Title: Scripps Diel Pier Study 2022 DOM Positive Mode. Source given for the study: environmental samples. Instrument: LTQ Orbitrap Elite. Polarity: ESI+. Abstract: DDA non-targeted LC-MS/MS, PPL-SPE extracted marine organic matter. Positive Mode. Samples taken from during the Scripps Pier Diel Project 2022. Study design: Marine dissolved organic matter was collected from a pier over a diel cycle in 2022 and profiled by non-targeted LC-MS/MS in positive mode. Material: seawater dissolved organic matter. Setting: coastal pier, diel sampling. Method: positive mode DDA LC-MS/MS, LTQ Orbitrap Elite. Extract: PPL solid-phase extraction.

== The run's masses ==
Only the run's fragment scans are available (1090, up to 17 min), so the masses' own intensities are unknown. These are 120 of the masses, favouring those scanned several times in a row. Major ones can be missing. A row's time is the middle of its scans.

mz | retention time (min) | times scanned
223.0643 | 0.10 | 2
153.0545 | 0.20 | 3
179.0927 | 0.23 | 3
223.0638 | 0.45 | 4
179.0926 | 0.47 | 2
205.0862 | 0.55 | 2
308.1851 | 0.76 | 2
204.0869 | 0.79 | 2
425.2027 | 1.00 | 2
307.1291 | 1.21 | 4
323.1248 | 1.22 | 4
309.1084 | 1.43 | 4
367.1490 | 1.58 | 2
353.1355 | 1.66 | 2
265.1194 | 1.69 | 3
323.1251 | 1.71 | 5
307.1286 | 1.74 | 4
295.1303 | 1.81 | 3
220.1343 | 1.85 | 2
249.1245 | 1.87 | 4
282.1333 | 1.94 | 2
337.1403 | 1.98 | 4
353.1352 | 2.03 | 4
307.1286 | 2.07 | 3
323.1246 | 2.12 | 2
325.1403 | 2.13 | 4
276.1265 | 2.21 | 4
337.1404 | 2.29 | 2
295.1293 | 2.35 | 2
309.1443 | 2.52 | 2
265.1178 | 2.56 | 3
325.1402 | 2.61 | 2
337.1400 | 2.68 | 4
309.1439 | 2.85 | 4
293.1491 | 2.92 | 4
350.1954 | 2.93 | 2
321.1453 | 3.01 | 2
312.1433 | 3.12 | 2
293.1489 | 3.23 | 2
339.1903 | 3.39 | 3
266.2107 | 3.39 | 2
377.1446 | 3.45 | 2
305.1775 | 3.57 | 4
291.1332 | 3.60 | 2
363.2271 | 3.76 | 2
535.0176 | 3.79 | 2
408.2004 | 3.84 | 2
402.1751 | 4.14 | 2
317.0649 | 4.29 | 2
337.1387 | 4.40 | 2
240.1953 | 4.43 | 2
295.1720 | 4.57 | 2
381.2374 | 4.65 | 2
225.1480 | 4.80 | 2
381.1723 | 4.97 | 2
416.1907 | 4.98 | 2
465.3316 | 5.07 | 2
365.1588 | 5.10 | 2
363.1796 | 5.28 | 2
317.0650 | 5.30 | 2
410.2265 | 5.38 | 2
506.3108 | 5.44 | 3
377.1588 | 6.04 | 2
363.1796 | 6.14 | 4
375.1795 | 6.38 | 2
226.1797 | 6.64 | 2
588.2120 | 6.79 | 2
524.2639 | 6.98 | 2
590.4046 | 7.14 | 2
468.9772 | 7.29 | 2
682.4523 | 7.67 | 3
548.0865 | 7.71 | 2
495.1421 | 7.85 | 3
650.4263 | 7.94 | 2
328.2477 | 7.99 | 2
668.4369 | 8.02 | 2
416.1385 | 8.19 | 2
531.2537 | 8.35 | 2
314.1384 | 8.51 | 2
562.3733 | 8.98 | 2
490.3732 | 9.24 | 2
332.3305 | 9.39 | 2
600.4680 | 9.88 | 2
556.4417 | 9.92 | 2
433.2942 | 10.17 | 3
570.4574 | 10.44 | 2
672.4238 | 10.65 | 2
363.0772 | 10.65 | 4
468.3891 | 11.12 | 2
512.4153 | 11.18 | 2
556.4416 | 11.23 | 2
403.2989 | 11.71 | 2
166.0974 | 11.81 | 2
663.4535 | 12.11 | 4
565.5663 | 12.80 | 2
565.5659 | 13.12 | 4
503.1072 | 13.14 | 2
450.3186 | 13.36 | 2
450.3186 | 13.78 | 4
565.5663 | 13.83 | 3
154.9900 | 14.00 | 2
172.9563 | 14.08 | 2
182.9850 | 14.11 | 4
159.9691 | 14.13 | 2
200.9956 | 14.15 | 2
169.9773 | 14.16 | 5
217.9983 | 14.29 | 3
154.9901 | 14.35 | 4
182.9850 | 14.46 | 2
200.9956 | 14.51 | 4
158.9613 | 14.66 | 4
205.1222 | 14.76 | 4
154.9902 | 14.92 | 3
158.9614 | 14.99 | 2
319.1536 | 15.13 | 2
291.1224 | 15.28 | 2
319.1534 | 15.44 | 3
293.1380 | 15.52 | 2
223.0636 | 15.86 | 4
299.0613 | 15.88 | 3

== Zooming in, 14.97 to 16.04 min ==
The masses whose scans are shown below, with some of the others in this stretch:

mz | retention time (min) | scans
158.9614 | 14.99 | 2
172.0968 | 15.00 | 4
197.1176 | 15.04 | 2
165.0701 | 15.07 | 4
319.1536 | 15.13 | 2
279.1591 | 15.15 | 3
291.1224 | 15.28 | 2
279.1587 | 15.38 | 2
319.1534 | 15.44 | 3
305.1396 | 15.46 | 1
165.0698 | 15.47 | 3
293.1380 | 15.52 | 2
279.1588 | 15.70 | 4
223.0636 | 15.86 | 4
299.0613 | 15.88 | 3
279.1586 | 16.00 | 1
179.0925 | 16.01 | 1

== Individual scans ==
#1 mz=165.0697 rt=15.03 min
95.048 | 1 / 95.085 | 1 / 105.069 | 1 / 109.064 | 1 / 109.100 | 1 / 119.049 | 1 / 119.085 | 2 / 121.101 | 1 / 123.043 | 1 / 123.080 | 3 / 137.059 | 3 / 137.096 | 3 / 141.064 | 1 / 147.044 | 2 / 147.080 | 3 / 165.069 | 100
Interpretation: No formula scored well. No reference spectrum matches.

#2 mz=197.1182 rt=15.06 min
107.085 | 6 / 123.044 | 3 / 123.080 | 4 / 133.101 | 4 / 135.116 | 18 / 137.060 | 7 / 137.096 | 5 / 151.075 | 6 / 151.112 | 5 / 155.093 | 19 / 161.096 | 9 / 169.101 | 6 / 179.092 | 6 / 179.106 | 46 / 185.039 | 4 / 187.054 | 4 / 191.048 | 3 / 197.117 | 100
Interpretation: Neutral losses: H2O to 179.106, 2 H2O to 161.096, CH2O2 to 151.112, C2H6O to 151.075. Fragments with one fitting formula: 169.101 C13H13+, 137.096 C9H13O+, 135.116 C10H15+, 133.101 C10H13+, 123.080 C8H11O+, 123.044 C7H7O2+, 107.085 C8H11+. No formula scored well. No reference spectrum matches.

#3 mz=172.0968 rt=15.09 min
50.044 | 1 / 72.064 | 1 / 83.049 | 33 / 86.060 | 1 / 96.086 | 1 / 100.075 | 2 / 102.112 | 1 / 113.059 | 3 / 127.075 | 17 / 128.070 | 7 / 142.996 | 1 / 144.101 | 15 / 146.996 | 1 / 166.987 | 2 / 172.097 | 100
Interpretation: C8H14NO3+; most likely C8H13NO3 as [M+H]+. No structure assigned.
Possible structures for C8H13NO3 [M+H]+ (probability): 22% 1,4-dioxa-8-azaspiro[4.5]decane-8-carbaldehyde, O=CN1CCC2(CC1)OCCO2; 7% 1,4-dioxa-9-azaspiro[4.5]decane-9-carbaldehyde, O=CN1CCCC2(C1)OCCO2; 71% other
Peak assignments: 172.097 precursor; 144.101 C7H14NO2+; 128.070 C6H10NO2+; 127.075 C7H11O2+; 113.059 C6H9O2+; 100.075 C5H10NO+; 83.049 C5H7O+

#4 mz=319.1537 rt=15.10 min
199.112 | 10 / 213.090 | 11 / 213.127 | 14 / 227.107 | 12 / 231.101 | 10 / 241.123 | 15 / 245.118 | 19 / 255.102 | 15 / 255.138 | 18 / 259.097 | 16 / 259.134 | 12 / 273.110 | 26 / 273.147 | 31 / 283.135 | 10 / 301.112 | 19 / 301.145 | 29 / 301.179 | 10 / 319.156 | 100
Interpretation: Neutral losses: CH2O2 to 273.147, C2H6O to 273.110. No formula scored well. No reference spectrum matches.

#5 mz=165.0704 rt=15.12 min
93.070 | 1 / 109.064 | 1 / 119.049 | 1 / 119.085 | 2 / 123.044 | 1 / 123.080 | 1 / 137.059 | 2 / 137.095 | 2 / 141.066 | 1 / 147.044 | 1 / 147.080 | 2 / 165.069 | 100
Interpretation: No formula scored well. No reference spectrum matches.

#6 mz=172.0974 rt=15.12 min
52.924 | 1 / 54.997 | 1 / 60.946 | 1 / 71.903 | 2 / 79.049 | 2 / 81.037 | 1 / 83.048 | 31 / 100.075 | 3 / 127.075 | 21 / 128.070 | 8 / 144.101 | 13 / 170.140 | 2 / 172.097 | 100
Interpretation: C8H14NO3+; most likely C8H13NO3 as [M+H]+. No structure assigned.
Possible structures for C8H13NO3 [M+H]+ (probability): 22% 1,4-dioxa-8-azaspiro[4.5]decane-8-carbaldehyde, O=CN1CCC2(CC1)OCCO2; 7% 1,4-dioxa-9-azaspiro[4.5]decane-9-carbaldehyde, O=CN1CCCC2(C1)OCCO2; 71% other
Peak assignments: 172.097 precursor; 144.101 C7H14NO2+; 128.070 C6H10NO2+; 127.075 C7H11O2+; 100.075 C5H10NO+; 83.048 C5H7O+

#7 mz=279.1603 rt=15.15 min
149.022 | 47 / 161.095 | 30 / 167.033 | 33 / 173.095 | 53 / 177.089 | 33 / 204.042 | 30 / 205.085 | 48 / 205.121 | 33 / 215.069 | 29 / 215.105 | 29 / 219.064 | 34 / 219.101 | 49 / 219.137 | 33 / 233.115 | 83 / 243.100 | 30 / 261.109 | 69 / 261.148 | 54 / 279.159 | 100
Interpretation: Neutral losses: H2O to 261.148. No formula scored well. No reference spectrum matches.

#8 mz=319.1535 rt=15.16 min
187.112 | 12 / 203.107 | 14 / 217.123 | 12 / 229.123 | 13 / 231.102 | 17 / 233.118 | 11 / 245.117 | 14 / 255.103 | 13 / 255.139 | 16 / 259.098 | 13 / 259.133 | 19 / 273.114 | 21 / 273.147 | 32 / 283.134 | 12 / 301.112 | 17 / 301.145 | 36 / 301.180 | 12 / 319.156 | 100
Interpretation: Neutral losses: CH2O2 to 273.147, C5H8O4 to 187.112. No formula scored well. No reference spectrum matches.

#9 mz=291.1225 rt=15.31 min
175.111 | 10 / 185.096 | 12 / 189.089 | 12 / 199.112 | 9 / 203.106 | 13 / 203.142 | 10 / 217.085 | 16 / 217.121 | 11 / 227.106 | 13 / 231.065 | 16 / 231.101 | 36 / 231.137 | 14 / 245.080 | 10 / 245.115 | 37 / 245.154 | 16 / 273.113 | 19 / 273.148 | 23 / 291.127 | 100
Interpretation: Neutral losses: C2H6O to 245.080, C2H4O2 to 231.101, CH2O2 + H2O to 227.106, C2H2O3 to 217.121. No formula scored well. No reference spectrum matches.

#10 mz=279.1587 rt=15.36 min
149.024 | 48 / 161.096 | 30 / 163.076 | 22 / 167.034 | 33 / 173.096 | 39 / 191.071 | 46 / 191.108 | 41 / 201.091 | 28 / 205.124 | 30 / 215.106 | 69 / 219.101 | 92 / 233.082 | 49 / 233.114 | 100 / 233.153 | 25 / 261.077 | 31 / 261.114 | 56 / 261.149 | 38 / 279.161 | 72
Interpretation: Composition C16H23O4+; not identified further. This scan alone may not settle the call.

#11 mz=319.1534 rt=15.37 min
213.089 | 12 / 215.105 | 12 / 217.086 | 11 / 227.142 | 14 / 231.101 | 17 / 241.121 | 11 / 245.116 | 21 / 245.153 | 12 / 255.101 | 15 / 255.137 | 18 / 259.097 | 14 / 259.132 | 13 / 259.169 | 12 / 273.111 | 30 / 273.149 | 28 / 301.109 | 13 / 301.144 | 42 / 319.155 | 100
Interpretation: Neutral losses: C2H6O to 273.111, C2H4O2 to 259.132, CH2O2 + H2O to 255.137, C2H2O3 to 245.153. No formula scored well. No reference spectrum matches.

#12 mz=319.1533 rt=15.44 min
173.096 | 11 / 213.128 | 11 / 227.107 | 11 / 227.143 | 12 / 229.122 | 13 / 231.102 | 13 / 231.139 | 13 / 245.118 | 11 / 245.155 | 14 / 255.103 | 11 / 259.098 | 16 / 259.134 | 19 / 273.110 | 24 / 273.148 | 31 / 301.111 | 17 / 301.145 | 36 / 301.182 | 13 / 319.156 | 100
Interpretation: Neutral losses: CH2O2 to 273.148, C2H6O to 273.110, C6H10O4 to 173.096. No formula scored well. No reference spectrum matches.

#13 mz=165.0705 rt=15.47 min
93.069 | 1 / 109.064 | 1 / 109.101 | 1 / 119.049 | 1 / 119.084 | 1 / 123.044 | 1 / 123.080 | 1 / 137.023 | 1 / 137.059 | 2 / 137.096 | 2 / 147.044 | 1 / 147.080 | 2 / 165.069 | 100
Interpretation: No formula scored well. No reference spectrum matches.

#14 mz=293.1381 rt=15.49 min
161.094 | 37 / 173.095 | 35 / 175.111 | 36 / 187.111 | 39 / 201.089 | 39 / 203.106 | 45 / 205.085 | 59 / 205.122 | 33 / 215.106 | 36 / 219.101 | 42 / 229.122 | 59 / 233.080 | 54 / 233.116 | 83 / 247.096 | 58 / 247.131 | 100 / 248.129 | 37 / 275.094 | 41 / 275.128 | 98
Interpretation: Neutral losses: CH2O2 to 247.131, C2H6O to 247.096, C2H4O2 to 233.116, CH2O2 + H2O to 229.122. No formula scored well. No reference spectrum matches.

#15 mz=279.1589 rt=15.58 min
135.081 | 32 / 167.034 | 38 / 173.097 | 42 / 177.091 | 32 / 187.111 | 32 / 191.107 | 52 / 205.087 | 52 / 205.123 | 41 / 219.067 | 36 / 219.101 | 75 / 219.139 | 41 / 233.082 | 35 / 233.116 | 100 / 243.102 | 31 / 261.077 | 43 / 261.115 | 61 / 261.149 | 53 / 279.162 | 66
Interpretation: Composition C16H23O4+; not identified further. This scan alone may not settle the call.

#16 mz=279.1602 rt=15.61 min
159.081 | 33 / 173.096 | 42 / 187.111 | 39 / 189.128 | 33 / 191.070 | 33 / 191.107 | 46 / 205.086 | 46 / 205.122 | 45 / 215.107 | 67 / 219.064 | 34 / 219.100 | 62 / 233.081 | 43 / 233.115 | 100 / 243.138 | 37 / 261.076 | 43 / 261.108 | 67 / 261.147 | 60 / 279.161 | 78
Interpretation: Neutral losses: 2 H2O to 243.138. No formula scored well. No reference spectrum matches.

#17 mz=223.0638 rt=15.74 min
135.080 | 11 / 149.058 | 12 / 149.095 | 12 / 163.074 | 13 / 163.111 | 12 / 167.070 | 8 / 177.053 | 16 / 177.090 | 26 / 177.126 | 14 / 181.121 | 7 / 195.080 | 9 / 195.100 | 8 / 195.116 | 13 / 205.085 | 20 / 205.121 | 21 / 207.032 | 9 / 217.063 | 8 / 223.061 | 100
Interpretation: Likely calcium adduct ion: CaC10H15O3+.

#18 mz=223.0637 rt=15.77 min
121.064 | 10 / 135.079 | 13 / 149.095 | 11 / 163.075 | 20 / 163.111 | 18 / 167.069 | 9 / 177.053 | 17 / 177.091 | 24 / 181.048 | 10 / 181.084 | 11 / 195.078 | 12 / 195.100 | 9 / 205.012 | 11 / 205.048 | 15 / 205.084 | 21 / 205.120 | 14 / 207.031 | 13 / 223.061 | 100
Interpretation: Likely calcium adduct ion: CaC10H15O3+.

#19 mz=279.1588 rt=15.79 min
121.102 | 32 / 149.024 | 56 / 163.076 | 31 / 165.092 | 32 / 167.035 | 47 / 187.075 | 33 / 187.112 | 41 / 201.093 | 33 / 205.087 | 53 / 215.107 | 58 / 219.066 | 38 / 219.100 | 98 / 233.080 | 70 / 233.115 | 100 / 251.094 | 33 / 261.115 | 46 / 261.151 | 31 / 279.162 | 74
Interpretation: Composition C16H23O4+; not identified further.

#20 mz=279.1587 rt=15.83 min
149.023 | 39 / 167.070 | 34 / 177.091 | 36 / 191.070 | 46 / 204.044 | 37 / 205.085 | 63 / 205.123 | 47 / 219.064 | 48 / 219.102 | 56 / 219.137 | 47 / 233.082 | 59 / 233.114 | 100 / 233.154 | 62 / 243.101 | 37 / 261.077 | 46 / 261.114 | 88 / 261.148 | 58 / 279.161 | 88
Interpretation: Composition C16H23O4+; not identified further.

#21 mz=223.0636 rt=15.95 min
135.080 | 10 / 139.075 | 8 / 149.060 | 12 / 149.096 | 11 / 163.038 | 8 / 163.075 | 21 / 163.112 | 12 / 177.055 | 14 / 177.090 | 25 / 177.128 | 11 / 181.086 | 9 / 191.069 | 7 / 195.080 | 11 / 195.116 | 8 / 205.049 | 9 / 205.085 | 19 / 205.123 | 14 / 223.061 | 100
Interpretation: Likely calcium adduct ion: CaC10H15O3+.

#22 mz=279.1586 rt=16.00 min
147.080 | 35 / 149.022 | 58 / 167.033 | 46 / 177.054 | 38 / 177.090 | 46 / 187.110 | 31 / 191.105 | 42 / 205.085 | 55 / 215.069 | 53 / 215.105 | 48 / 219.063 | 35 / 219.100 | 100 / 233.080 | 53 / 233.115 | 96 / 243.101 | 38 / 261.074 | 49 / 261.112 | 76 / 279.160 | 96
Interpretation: C16H23O4+; most likely C16H22O4 as [M+H]+. No structure assigned.
Peak assignments: 279.160 precursor; 233.115 C14H17O3+; 219.100 C13H15O3+; 215.105 C14H15O2+; 205.085 C12H13O3+; 191.105 C12H15O2+; 187.110 C13H15O+; 177.090 C11H13O2+; 177.054 C10H9O3+; 167.033 C8H7O4+; 149.022 C8H5O3+; 147.080 C10H11O+

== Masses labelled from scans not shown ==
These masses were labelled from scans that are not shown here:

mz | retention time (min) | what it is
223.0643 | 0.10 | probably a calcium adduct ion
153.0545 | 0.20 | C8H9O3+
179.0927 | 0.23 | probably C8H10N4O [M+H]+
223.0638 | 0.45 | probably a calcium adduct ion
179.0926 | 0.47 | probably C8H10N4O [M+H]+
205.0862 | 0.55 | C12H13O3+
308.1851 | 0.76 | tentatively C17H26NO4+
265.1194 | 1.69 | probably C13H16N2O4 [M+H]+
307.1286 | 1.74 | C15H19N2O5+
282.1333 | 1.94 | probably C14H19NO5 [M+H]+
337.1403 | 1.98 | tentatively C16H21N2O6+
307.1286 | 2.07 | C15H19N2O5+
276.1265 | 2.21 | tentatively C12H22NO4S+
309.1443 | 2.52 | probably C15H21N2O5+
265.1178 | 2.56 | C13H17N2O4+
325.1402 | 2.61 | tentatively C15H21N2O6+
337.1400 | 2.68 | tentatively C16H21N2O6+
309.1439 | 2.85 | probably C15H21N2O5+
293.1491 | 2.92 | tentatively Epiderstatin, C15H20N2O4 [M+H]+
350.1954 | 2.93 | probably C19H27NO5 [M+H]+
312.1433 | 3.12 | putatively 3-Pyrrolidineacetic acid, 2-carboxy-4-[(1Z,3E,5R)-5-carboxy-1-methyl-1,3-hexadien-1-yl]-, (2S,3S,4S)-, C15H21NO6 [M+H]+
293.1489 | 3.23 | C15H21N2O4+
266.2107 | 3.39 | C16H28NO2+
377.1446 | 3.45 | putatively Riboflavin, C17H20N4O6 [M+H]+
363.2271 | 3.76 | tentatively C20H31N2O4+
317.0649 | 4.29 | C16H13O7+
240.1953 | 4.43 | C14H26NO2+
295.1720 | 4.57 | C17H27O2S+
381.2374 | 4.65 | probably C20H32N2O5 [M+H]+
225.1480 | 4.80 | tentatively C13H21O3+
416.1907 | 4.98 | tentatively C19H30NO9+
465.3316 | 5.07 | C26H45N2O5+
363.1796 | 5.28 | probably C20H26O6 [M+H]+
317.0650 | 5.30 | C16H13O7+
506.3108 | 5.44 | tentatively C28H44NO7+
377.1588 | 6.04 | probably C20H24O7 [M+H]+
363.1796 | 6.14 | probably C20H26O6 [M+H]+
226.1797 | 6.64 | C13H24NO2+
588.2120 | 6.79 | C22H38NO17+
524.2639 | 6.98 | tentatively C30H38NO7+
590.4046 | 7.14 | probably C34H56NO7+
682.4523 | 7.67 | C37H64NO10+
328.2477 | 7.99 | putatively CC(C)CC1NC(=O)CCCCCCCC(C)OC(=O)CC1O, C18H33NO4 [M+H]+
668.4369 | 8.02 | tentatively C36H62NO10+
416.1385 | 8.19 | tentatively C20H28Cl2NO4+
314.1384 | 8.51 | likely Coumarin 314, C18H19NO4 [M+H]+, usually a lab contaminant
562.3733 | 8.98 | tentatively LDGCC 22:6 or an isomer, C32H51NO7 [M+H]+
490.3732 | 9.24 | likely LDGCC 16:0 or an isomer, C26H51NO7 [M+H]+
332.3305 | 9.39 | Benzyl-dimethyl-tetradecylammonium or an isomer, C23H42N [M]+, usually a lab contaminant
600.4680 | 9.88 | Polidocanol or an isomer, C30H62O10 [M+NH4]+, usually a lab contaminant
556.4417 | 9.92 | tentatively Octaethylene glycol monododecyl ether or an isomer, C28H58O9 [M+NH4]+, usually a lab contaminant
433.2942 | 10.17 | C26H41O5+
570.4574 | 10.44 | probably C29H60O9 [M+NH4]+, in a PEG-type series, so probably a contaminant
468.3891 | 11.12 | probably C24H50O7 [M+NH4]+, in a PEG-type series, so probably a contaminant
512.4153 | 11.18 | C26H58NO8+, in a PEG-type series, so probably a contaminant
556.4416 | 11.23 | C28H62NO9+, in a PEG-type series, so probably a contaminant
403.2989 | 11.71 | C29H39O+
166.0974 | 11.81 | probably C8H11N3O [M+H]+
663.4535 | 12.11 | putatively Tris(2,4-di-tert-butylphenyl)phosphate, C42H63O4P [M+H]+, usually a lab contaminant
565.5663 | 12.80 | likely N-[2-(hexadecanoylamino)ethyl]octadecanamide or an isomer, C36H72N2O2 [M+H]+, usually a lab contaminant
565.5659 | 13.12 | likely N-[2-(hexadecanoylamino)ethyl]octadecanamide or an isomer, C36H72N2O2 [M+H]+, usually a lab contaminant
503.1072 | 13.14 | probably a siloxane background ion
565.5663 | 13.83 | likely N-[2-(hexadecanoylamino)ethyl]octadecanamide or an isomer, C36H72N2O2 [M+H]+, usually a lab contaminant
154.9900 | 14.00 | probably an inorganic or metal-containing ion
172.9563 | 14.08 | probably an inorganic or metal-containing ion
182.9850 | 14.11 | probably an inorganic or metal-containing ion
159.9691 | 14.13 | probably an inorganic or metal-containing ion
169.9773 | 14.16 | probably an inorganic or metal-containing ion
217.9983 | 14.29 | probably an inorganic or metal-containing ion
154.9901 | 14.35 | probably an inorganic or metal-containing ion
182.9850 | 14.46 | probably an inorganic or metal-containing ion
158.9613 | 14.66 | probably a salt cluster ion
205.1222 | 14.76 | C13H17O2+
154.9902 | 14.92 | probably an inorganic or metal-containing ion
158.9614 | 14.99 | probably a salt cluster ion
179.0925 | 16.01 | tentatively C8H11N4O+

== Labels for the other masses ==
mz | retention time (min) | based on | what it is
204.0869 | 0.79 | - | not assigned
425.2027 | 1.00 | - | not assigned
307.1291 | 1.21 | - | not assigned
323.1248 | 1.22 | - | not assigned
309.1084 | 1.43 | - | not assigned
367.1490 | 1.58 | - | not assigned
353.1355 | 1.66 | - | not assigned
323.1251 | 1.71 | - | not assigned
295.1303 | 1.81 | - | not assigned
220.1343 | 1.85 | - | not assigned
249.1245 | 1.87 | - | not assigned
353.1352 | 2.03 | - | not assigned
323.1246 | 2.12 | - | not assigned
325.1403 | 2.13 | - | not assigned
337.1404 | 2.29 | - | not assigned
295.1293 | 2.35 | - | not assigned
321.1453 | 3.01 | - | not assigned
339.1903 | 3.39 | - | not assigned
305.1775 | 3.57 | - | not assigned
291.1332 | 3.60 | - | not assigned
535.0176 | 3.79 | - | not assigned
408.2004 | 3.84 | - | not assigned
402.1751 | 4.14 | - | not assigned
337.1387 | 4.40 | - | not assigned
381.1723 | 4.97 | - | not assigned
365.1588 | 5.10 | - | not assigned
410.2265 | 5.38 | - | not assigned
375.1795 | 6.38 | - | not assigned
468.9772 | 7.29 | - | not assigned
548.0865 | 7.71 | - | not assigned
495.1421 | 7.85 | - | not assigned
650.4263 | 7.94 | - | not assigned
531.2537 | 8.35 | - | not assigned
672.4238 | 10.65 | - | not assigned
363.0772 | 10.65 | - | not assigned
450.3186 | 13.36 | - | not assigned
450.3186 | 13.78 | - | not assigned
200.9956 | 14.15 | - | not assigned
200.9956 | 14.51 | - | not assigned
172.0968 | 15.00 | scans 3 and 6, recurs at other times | probably C8H13NO3 [M+H]+ (perhaps background, or a peak's tail)
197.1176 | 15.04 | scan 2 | not assigned
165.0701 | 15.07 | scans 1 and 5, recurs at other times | not assigned (perhaps background, or a peak's tail)
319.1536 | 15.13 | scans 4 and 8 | not assigned
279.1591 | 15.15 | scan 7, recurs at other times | not assigned (perhaps background, or a peak's tail)
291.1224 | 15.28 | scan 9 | not assigned
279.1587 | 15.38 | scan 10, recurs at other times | probably C16H23O4+ (perhaps background, or a peak's tail)
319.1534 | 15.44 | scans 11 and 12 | not assigned
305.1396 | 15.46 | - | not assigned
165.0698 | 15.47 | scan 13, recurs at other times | not assigned (perhaps background, or a peak's tail)
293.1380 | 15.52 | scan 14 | not assigned
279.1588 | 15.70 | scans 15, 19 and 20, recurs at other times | probably C16H23O4+ (perhaps background, or a peak's tail)
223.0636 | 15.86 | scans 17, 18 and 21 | probably a calcium adduct ion
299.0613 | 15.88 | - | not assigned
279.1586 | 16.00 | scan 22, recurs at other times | probably C16H22O4 [M+H]+ (perhaps background, or a peak's tail)